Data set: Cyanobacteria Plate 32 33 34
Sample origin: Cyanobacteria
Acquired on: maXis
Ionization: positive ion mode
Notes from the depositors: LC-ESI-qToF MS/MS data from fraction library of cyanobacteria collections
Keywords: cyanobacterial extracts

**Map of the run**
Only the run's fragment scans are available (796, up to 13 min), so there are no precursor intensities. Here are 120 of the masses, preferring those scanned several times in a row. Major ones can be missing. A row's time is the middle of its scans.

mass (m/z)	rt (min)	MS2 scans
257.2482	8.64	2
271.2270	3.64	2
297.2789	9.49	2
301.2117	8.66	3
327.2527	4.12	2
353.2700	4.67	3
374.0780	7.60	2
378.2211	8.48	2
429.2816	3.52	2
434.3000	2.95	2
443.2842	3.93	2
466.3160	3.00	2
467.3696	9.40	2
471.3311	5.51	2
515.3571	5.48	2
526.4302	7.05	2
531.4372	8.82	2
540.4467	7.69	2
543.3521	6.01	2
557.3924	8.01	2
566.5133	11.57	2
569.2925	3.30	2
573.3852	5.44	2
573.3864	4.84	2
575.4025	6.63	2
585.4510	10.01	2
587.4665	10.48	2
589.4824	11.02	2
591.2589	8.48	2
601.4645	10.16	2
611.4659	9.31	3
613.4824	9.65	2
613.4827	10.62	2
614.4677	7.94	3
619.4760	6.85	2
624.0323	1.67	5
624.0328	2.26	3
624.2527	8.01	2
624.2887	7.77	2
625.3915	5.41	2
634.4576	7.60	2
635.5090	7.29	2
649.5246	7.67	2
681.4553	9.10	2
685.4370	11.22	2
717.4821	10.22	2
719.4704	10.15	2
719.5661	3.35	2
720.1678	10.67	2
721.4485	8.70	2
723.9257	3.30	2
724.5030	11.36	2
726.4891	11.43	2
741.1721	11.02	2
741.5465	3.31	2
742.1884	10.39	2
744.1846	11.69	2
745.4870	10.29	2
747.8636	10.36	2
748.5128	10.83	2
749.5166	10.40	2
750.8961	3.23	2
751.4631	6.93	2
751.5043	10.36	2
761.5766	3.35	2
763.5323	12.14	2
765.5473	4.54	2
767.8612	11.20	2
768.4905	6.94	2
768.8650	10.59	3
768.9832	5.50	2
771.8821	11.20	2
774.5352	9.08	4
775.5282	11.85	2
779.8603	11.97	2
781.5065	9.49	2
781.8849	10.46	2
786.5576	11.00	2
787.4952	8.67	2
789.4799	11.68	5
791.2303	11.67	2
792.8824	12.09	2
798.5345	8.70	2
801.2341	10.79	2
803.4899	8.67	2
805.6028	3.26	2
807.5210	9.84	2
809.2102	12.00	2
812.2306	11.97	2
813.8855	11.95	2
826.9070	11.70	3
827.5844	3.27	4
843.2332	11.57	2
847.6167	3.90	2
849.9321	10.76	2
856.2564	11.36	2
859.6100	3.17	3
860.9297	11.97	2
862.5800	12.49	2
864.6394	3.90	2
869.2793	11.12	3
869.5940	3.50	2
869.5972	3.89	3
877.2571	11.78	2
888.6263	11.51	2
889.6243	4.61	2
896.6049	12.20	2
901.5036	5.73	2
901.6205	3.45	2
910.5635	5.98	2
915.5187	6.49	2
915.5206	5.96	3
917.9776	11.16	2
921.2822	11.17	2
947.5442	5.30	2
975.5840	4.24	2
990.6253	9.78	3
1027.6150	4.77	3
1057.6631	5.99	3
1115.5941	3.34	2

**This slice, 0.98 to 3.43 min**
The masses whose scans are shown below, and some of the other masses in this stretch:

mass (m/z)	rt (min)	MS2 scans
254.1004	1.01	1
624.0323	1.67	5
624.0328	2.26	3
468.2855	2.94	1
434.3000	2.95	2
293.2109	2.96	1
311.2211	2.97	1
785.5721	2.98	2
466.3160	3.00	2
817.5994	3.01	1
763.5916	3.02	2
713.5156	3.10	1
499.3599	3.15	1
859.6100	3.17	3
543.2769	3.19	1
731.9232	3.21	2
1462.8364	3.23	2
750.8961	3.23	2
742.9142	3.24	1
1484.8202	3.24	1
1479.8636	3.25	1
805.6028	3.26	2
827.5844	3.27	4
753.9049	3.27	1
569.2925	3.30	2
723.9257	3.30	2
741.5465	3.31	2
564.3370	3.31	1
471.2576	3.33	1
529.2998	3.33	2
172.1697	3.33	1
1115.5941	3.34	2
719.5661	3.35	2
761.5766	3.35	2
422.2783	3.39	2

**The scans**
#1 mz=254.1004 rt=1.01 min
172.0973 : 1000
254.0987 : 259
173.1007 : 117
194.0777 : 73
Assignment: Ion C10H17NNaO5+, likely [M+Na]+ of C10H17NO5; structure open. Estimated probability 0.91. Likely class: Carboxylic acids and derivatives.
Candidates for C10H17NO5 [M+Na]+, with the chance of each: 2-[acetyl(2-acetyloxyethyl)amino]ethyl acetate, CC(=O)OCCN(CCOC(C)=O)C(C)=O 0.42; (2-acetamido-3-acetyloxybutyl) acetate, CC(=O)NC(COC(C)=O)C(C)OC(C)=O 0.04; CC(=O)OCC(COC(C)=O)N(C)C(C)=O (in silico) 0.03; none of these 0.51
Fragment ions: 172.0973 = C8H14NO3+; 194.0777 = C8H13NNaO3+; 254.0987 = C10H17NNaO5+ (precursor)

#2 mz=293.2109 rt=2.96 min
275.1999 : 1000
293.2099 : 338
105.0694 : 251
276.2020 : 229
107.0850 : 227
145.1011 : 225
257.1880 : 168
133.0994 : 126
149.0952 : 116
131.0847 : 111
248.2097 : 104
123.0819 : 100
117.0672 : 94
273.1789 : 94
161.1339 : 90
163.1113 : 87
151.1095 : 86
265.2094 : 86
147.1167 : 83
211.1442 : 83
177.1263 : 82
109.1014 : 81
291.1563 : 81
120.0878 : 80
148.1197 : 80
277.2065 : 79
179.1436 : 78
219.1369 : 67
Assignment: Ion formula C18H29O3+; adduct and structure open. Estimated probability 0.99.
Candidates for C18H28O3 [M+H]+, with the chance of each: FA 18:4+1O, CCC=CCC1C(=O)C=CC1CCCCCCCC(=O)O 0.07; none of these 0.93
Fragment ions: 105.0694 = C8H9+; 107.0850 = C8H11+; 109.1014 = C8H13+; 131.0847 = C10H11+; 145.1011 = C11H13+; 147.1167 = C11H15+; 149.0952 = C10H13O+; 163.1113 = C11H15O+; 177.1263 = C12H17O+; 179.1436 = C12H19O+; 219.1369 = C14H19O2+; 275.1999 = C18H27O2+; 293.2099 = C18H29O3+ (precursor)

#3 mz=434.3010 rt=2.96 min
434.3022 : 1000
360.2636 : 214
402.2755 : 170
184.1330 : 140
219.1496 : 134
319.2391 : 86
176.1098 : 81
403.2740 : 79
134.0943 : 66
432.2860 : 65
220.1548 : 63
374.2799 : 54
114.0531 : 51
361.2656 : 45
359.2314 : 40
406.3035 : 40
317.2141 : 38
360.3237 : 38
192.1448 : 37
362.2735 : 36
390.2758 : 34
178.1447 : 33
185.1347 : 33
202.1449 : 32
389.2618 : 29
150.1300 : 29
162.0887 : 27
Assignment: Mass differences fit CO to 406.3035, CH4O to 402.2755, C2H4O2 to 374.2799. Formula candidates: C24H40N3O4+ 0.14. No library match.

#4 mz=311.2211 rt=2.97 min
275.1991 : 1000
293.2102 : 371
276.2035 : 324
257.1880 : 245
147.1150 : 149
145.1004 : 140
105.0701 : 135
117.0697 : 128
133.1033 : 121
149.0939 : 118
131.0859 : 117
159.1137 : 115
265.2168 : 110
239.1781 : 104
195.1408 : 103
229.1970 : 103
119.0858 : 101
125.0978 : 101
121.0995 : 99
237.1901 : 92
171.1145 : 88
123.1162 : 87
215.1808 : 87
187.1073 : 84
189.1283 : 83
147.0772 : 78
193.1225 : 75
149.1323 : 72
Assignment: Ion formula C18H31O4+; adduct and structure open. Estimated probability 0.99.
Fragment ions: 105.0701 = C8H9+; 117.0697 = C9H9+; 119.0858 = C9H11+; 123.1162 = C9H15+; 131.0859 = C10H11+; 145.1004 = C11H13+; 149.1323 = C11H17+; 193.1225 = C12H17O2+; 215.1808 = C16H23+; 239.1781 = C18H23+; 265.2168 = C17H29O2+; 275.1991 = C18H27O2+; 293.2102 = C18H29O3+

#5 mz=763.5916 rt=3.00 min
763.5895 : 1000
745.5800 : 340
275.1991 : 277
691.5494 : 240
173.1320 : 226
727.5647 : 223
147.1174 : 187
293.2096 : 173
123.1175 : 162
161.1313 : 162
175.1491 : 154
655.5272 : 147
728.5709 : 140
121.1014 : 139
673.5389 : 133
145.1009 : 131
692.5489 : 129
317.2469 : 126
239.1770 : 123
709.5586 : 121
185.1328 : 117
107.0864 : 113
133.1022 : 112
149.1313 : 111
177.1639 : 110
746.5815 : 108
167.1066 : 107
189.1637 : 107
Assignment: Mass differences fit H2O to 745.5800, 3 H2O to 709.5586. Low-mass fragments fit 173.1320 C13H17+, 147.1174 C11H15+, 145.1009 C11H13+, 123.1175 C9H15+, 121.1014 C9H13+, 107.0864 C8H11+. No formula scored well. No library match.

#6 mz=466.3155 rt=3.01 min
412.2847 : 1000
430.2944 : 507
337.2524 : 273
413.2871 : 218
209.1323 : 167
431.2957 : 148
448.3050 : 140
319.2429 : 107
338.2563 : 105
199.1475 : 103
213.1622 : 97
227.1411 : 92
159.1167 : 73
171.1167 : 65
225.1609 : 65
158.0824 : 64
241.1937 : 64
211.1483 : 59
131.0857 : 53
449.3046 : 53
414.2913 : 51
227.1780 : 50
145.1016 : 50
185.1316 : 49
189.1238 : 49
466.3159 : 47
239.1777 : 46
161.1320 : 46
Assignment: Putatively glycocholic acid (C26H43NO6, [M+H]+): CC(CCC(=O)NCC(=O)O)C1CCC2C3C(O)CC4CC(O)CCC4(C)C3CC(O)C12C A positional isomer or stereoisomer could give the same spectrum. (Lipids and lipid-like molecules / Steroids and steroid derivatives).
Fragment ions: 159.1167 = C12H15+; 171.1167 = C13H15+; 185.1316 = C14H17+; 199.1475 = C15H19+; 209.1323 = C16H17+; 211.1483 = C16H19+; 213.1622 = C16H21+; 227.1780 = C17H23+; 239.1777 = C18H23+; 241.1937 = C18H25+; 319.2429 = C24H31+; 337.2524 = C24H33O+; 412.2847 = C26H38NO3+; 430.2944 = C26H40NO4+; 448.3050 = C26H42NO5+; 466.3159 = C26H44NO6+ (precursor)

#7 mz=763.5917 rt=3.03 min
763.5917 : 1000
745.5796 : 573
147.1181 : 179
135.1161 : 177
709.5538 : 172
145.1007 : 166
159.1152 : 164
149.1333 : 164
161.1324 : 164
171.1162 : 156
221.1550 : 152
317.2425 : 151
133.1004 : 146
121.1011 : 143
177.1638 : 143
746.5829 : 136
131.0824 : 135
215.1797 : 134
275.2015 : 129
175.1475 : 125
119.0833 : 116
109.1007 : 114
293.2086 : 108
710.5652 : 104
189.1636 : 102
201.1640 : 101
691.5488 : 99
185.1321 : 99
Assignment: Best ion formula, uncertain: C42H83O11+. Estimated probability 0.58.
Candidates for C42H82O11 [M+H]+, with the chance of each: Caylobolide a, CCCCC(C)C1CC(O)CCCC(O)CC(O)CC(O)CCCC(O)CCCC(O)CCCC(O)CCCC(O)CCCC(O)CC(C)CC(=O)O1 0.16; none of these 0.84
Fragment ions: 109.1007 = C8H13+; 121.1011 = C9H13+; 133.1004 = C10H13+; 135.1161 = C10H15+; 145.1007 = C11H13+; 149.1333 = C11H17+; 161.1324 = C12H17+; 171.1162 = C13H15+; 175.1475 = C13H19+; 177.1638 = C13H21+; 185.1321 = C14H17+; 189.1636 = C14H21+; 201.1640 = C15H21+; 215.1797 = C16H23+; 221.1550 = C14H21O2+; 275.2015 = C18H27O2+; 691.5488 = C42H75O7+; 710.5652 = C42H78O8+•; 745.5796 = C42H81O10+; 763.5917 = C42H83O11+ (precursor)

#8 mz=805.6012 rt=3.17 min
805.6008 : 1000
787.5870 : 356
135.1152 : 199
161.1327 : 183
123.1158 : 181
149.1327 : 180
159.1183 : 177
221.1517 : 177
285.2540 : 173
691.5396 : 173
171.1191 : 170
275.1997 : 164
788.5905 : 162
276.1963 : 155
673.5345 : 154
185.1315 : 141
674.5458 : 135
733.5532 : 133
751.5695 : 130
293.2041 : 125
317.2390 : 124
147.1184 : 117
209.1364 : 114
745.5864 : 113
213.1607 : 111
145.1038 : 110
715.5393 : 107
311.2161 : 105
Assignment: Best ion formula, uncertain: C44H85O12+. This scan alone may not settle the call.

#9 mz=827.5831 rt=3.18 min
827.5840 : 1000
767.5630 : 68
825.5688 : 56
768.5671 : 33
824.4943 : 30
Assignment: Best ion formula, uncertain: C44H84NaO12+. Estimated probability 0.52.
Fragment ions: 767.5630 = C42H80NaO10+; 827.5840 = C44H84NaO12+ (precursor)

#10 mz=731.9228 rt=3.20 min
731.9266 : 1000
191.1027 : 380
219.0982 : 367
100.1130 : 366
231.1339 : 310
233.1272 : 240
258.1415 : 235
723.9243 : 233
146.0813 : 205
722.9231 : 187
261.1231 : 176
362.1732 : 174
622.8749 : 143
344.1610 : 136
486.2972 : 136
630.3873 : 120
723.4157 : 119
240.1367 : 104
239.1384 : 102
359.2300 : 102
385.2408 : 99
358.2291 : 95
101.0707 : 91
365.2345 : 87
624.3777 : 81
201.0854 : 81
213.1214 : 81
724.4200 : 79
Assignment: Low-mass fragments fit 146.0813 C6H12NO3+, 101.0707 C4H9N2O+, 100.1130 C6H14N+. No formula scored well. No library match.

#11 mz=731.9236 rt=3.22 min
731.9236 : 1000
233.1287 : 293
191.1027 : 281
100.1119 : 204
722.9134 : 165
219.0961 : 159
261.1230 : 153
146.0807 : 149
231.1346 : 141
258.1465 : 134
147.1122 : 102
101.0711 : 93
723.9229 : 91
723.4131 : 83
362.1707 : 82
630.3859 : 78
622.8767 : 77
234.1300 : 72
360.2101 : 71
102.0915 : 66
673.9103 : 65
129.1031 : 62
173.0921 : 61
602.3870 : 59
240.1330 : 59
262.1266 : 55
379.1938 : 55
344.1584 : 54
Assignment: Low-mass fragments fit 147.1122 C6H15N2O2+, 146.0807 C6H12NO3+, 129.1031 C6H13N2O+, 101.0711 C4H9N2O+, 100.1119 C6H14N+. No formula scored well. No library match.

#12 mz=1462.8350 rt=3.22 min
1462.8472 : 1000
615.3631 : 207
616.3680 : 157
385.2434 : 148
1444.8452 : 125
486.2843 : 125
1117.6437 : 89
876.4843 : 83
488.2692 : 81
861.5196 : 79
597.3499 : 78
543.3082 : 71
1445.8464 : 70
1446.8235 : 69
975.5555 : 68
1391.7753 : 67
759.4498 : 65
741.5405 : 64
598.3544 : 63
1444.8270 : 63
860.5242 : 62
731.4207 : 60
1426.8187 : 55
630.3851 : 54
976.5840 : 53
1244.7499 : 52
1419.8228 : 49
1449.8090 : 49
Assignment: Mass differences fit H2O to 1444.8270, 2 H2O to 1426.8187, HNCO to 1419.8228. No formula scored well. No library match.

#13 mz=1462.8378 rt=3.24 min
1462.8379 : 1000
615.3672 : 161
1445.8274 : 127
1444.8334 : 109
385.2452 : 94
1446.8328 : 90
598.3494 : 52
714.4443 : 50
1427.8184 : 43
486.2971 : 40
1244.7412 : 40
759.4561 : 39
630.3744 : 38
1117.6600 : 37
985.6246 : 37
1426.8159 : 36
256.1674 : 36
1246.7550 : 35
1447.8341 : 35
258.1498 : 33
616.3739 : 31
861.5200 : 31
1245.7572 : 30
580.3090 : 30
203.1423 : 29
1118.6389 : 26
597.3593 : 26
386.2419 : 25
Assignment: Mass differences fit 2 H2O to 1426.8159. No formula scored well. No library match.

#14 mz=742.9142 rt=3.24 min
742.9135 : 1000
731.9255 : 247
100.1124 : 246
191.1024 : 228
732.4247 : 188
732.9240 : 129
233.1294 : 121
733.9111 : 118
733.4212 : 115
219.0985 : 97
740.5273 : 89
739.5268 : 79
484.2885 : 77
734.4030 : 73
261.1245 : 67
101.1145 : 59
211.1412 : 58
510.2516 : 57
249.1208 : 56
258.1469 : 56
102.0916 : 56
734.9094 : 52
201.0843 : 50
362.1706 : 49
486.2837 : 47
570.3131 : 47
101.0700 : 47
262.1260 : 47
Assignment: Low-mass fragments fit 102.0916 C5H12NO+, 101.0700 C4H9N2O+, 100.1124 C6H14N+. No formula scored well. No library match.

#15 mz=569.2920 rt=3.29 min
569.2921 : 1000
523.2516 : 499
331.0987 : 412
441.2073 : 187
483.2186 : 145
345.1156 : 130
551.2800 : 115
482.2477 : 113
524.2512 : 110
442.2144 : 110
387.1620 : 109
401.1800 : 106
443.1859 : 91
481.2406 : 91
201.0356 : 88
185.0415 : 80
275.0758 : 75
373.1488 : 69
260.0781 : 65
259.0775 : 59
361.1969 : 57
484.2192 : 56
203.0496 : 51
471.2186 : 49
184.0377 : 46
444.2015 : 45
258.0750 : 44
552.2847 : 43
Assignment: Ion C27H46NaO11+, likely [M+Na]+ of C27H46O11; structure open. Another ion of the same compound would help confirm this. Estimated probability 0.87.
Fragment ions: 185.0415 = C6H10NaO5+; 201.0356 = C6H10NaO6+; 259.0775 = C9H16NaO7+; 275.0758 = C11H15O8+; 331.0987 = C12H20NaO9+; 361.1969 = C19H30NaO5+; 441.2073 = C20H34NaO9+; 443.1859 = C19H32NaO10+; 471.2186 = C21H36NaO10+; 483.2186 = C22H36NaO10+; 523.2516 = C25H40NaO10+; 551.2800 = C27H44NaO10+; 569.2921 = C27H46NaO11+ (precursor)

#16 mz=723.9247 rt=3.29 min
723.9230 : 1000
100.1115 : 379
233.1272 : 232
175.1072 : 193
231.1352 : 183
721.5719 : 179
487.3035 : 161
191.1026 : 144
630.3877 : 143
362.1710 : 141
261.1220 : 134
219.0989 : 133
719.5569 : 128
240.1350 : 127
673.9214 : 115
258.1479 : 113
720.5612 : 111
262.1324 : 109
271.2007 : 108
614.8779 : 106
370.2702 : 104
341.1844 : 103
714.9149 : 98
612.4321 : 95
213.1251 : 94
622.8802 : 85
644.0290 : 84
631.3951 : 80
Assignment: Low-mass fragments fit 100.1115 C6H14N+. No formula scored well. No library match.

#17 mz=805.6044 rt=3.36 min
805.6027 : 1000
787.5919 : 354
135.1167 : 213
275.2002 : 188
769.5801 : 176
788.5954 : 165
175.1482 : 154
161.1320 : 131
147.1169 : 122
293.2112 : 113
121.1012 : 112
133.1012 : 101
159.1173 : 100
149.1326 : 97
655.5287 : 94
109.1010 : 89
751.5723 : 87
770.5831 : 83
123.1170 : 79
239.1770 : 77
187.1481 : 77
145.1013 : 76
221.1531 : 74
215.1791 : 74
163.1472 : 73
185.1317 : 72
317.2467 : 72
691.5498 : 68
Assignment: Best ion formula, uncertain: C44H85O12+. Estimated probability 0.77.
Fragment ions: 109.1010 = C8H13+; 121.1012 = C9H13+; 123.1170 = C9H15+; 133.1012 = C10H13+; 135.1167 = C10H15+; 145.1013 = C11H13+; 147.1169 = C11H15+; 149.1326 = C11H17+; 159.1173 = C12H15+; 161.1320 = C12H17+; 163.1472 = C12H19+; 175.1482 = C13H19+; 185.1317 = C14H17+; 187.1481 = C14H19+; 215.1791 = C16H23+; 221.1531 = C14H21O2+; 275.2002 = C18H27O2+; 293.2112 = C18H29O3+; 317.2467 = C21H33O2+; 655.5287 = C42H71O5+; 691.5498 = C42H75O7+; 751.5723 = C44H79O9+; 769.5801 = C44H81O10+; 787.5919 = C44H83O11+; 805.6027 = C44H85O12+ (precursor)

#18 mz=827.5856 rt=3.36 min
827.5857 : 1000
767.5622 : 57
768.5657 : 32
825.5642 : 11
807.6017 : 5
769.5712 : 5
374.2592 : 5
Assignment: Best ion formula, uncertain: C44H84NaO12+. Estimated probability 0.61.
Fragment ions: 767.5622 = C42H80NaO10+; 827.5857 = C44H84NaO12+ (precursor)

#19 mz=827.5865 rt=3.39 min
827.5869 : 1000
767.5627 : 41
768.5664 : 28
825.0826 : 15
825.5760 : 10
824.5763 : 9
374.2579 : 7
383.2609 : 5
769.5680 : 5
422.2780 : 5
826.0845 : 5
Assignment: Best ion formula, uncertain: C44H84NaO12+. This scan alone may not settle the call. Estimated probability 0.83.
Fragment ions: 767.5627 = C42H80NaO10+; 827.5869 = C44H84NaO12+ (precursor)

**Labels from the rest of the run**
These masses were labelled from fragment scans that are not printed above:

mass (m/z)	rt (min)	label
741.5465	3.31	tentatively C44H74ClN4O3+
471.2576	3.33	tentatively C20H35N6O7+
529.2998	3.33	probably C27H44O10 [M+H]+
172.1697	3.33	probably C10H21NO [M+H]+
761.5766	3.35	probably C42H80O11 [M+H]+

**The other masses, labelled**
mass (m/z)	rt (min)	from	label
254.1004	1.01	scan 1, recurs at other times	probably C10H17NO5 [M+Na]+ (perhaps background, or a peak's tail)
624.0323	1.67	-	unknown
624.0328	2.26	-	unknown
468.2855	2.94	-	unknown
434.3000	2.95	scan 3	unknown
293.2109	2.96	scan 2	C18H29O3+
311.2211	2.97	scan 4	C18H31O4+
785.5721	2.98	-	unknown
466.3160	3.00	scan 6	putatively glycocholic acid, C26H43NO6 [M+H]+
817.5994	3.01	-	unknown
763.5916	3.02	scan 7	tentatively C42H83O11+
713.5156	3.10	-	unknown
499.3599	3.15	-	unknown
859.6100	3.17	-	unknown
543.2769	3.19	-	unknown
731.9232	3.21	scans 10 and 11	unknown
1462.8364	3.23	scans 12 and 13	unknown
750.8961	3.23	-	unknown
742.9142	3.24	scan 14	unknown
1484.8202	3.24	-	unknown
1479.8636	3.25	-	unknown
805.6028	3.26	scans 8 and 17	tentatively C44H85O12+
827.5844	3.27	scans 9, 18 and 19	tentatively C44H84NaO12+
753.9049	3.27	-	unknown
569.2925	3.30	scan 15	probably C27H46O11 [M+Na]+
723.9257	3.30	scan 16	unknown
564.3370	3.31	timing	probably [M+NH4]+ of the molecule that gives 569.2925 (C27H46O11)
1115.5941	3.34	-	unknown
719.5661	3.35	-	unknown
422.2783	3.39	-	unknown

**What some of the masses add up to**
- At 3.30 min, 2 masses probably come from one molecule, C27H46O11: 569.2925 [M+Na]+ and 564.3370 [M+NH4]+.